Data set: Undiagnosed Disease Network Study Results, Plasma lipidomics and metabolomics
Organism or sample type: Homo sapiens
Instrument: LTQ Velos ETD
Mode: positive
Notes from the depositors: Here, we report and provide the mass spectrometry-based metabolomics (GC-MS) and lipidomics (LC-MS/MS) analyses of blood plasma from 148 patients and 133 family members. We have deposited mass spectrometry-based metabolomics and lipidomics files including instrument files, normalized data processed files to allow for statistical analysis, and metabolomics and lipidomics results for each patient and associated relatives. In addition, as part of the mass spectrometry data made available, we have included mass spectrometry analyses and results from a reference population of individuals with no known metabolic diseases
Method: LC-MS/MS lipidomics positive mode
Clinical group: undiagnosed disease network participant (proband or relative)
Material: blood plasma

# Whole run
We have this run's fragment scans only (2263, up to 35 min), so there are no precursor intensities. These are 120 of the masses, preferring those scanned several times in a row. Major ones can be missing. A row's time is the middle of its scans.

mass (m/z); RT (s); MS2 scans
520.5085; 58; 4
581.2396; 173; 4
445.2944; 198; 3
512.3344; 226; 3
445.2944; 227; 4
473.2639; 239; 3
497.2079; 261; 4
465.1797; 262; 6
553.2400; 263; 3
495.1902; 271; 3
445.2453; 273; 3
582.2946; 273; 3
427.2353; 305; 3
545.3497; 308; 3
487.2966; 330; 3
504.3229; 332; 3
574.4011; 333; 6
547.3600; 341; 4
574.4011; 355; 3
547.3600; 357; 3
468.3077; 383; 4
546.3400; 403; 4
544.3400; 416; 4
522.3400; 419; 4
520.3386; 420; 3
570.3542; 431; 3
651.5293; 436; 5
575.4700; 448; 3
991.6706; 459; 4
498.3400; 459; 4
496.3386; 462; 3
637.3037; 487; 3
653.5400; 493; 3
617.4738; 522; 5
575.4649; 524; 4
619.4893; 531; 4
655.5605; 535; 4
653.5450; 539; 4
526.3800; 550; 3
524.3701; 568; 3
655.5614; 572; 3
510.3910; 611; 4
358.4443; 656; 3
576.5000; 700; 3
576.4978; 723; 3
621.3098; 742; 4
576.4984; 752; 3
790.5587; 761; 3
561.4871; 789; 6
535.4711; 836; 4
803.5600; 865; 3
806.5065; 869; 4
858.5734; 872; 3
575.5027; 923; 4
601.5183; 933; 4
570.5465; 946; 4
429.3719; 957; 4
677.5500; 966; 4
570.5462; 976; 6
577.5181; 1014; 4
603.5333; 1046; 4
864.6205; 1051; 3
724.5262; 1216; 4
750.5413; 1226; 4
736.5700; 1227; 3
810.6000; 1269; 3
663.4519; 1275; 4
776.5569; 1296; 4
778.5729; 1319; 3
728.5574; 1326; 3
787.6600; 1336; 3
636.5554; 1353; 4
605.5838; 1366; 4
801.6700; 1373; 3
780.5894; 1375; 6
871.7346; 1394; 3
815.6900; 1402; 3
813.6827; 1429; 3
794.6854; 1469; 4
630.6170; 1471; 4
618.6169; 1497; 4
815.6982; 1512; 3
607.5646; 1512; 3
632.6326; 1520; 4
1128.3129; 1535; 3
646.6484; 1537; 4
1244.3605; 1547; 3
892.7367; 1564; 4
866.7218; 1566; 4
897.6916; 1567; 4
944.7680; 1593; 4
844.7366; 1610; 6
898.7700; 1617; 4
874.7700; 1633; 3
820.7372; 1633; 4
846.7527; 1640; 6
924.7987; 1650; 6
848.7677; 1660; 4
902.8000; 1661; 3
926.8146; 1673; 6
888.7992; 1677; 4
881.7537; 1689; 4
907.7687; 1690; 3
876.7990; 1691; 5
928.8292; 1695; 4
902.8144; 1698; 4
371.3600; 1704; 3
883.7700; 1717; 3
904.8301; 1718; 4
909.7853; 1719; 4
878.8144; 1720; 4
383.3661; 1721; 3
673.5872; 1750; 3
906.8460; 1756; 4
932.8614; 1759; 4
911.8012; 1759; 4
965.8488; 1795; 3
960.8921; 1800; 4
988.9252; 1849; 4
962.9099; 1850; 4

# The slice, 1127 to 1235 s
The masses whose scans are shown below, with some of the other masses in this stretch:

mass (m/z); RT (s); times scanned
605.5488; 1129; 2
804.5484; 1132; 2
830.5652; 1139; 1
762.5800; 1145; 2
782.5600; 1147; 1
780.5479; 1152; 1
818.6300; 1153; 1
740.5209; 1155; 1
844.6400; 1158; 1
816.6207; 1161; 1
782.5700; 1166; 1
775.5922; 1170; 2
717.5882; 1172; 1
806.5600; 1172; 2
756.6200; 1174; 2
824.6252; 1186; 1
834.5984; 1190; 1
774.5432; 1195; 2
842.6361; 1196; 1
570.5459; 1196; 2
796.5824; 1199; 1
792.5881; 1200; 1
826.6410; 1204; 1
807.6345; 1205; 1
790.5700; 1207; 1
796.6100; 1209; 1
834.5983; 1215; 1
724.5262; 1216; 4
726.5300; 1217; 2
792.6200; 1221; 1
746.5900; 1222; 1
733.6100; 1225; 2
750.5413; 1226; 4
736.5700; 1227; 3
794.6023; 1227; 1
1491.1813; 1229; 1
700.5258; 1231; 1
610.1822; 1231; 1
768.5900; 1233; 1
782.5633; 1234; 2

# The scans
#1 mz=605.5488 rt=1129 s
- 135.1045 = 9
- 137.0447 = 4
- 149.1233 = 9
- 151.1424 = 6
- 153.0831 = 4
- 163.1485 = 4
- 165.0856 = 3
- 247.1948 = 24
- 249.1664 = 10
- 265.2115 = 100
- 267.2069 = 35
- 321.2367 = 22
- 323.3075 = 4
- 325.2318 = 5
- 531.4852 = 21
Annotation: Composition C39H73O4+; not identified further. A better scan would help confirm this.

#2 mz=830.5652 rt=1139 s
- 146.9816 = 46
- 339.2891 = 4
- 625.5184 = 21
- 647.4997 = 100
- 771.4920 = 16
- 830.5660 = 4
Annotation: C46H82NNaO8P+; most likely C46H82NO8P as [M+Na]+. No structure assigned. Confidence 0.78.
Annotated peaks:
- 146.9816 C2H5NaO4P+
- 339.2891 C21H39O3+
- 771.4920 C43H73NaO8P+ (C3H9N lost)
- 830.5660 C46H82NNaO8P+ precursor

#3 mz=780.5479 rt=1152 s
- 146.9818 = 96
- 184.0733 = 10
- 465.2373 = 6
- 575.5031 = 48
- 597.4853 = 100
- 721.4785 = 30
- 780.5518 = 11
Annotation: C42H80NNaO8P+; most likely C42H80NO8P as [M+Na]+. No structure assigned. Confidence 0.83. Class: Glycerophospholipids.
Annotated peaks:
- 146.9818 C2H5NaO4P+
- 465.2373 C23H39NaO6P+
- 575.5031 C37H67O4+
- 721.4785 C39H71NaO8P+ (C3H9N lost)
- 780.5518 C42H80NNaO8P+ precursor

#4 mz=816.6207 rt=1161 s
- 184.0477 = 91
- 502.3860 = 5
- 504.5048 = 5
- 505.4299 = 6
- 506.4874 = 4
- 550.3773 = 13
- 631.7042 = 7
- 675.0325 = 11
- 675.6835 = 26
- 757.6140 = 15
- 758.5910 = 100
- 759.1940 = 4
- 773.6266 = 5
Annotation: Ion formula probably C44H87N3O8P+. Another ion of the same compound would help confirm this. Confidence 0.71.
Annotated peaks:
- 184.0477 C3H11N3O4P+

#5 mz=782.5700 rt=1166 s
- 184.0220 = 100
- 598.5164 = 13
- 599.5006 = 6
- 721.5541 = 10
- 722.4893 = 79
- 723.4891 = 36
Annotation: Ion formula probably C44H81NO8P+. A better scan would help confirm this.

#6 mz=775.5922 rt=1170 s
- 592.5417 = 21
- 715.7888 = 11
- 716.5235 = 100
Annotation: Likely the lipid PC 34:2 (C42H80NO8P, [M+NH4]+). A better scan would help confirm this. Confidence 0.72.
Annotated peaks:
- 592.5417 C34H75NO4P+ (C8H9NO4 lost)
- 716.5235 C39H75NO8P+ (C3H9N lost)

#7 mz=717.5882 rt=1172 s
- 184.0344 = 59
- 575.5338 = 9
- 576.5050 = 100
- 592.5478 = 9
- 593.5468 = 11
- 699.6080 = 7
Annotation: Ion formula probably C40H82N2O6P+. A better scan would help confirm this.

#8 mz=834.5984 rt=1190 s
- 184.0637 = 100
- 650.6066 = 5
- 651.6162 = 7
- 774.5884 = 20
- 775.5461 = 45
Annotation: Ion formula probably C48H85NO8P+. A better scan would help confirm this. Confidence 0.84.
Annotated peaks:
- 650.6066 C41H80NO4+ (C7H5O4P lost)

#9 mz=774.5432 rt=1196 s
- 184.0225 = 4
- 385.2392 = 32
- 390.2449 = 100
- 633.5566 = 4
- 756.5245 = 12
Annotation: Composition C45H77NO7P+; not identified further. A better scan would help confirm this.

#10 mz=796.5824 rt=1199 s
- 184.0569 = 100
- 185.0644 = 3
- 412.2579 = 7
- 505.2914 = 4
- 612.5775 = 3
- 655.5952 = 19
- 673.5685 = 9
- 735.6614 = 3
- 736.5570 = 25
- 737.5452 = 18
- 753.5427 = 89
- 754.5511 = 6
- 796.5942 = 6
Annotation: Ion formula probably C45H83NO8P+. A better scan would help confirm this. Confidence 0.77.
Annotated peaks:
- 505.2914 C25H46O8P+
- 673.5685 C43H78O3P+ (C2H5NO5 lost)
- 737.5452 C43H78O7P+ (C2H5NO lost)
- 753.5427 C43H78O8P+ (C2H5N lost)

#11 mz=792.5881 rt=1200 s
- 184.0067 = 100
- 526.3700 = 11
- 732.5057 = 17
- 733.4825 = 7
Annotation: Likely the lipid PC 38:4 (C46H84NO8P, [M+H-H2O]+). Confidence 0.81.
Annotated peaks:
- 732.5057 C43H73O7P+•

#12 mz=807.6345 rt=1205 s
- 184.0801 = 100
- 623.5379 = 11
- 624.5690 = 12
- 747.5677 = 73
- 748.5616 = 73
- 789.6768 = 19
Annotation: Ion formula probably C47H88N2O6P+. A better scan would help confirm this. Confidence 0.73.
Annotated peaks:
- 624.5690 C42H74NO2+ (C5H14NO4P lost)
- 747.5677 C45H80O6P+ (C2H8N2 lost)
- 748.5616 C44H79NO6P+ (C3H9N lost)

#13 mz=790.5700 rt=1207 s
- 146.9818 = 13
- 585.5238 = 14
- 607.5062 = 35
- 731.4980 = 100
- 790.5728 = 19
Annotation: C44H82NNaO7P+; most likely C44H82NO7P as [M+Na]+. No structure assigned. Confidence 0.77.
Annotated peaks:
- 146.9818 C2H5NaO4P+
- 585.5238 C39H69O3+
- 731.4980 C41H73NaO7P+ (C3H9N lost)
- 790.5728 C44H82NNaO7P+ precursor

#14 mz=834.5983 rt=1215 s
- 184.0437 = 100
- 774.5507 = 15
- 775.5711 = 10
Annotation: Ion formula probably C48H85NO8P+. Confidence 0.83. Class: Glycerophospholipids. A better scan would help confirm this.

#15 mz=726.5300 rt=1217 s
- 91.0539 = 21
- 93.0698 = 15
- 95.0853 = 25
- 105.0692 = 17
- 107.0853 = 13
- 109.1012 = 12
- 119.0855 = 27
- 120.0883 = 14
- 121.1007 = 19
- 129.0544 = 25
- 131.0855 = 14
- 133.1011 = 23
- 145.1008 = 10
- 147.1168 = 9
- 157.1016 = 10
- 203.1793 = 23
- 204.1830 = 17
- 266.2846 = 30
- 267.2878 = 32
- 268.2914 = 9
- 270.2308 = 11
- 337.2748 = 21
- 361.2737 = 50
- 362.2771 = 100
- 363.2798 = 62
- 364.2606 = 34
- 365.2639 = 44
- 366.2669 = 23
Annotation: Small ions: 157.1016 C12H13+, 147.1168 C11H15+, 145.1008 C11H13+, 133.1011 C10H13+, 131.0855 C10H11+, 129.0544 C6H9O3+, 121.1007 C9H13+, 119.0855 C9H11+, 109.1012 C8H13+, 107.0853 C8H11+, 95.0853 C7H11+, 93.0698 C7H9+, 91.0539 C7H7+. Commonly read as 91.0539 (benzyl or tropylium), though other structures fit.

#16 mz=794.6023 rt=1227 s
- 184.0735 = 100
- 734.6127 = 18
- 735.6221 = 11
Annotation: Level 3: PC O-38:5 | C46H84NO7P | [M+H]+. Sum composition; the individual chains are not resolved.
Annotated peaks:
- 184.0735 C5H15NO4P+

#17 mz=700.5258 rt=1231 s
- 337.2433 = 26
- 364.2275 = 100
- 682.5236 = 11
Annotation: Ion formula probably C39H75NO7P+. A better scan would help confirm this. Confidence 0.76.
Annotated peaks:
- 364.2275 C24H30NO2+

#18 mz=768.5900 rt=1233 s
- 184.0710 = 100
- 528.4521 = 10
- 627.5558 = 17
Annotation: Ion formula probably C44H83NO7P+.

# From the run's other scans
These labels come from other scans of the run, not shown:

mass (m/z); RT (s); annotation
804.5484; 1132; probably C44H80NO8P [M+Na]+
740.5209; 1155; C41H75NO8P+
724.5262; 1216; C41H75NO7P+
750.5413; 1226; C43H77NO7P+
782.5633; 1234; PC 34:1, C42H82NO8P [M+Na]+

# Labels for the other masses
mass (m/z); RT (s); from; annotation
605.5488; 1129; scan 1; probably C39H73O4+
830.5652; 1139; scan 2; probably C46H82NO8P [M+Na]+
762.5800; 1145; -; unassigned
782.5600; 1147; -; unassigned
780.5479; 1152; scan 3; probably C42H80NO8P [M+Na]+
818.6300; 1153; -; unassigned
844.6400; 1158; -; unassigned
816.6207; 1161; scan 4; tentatively C44H87N3O8P+
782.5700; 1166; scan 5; tentatively C44H81NO8P+
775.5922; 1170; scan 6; likely PC 34:2, C42H80NO8P [M+NH4]+
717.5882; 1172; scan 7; tentatively C40H82N2O6P+
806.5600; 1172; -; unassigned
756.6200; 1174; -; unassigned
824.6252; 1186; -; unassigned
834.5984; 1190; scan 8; tentatively C48H85NO8P+
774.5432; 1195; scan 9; probably C45H77NO7P+
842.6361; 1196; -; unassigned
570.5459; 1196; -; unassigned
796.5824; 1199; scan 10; tentatively C45H83NO8P+
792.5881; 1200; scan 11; likely PC 38:4, C46H84NO8P [M+H-H2O]+
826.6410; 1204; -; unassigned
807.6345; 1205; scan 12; tentatively C47H88N2O6P+
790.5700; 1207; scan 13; probably C44H82NO7P [M+Na]+
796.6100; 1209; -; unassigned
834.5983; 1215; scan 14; tentatively C48H85NO8P+
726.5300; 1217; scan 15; unassigned
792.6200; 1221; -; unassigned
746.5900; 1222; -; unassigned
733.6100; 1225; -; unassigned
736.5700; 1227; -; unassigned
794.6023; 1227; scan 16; PC O-38:5, C46H84NO7P [M+H]+
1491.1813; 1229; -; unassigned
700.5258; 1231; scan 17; tentatively C39H75NO7P+
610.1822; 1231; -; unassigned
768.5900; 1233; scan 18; tentatively C44H83NO7P+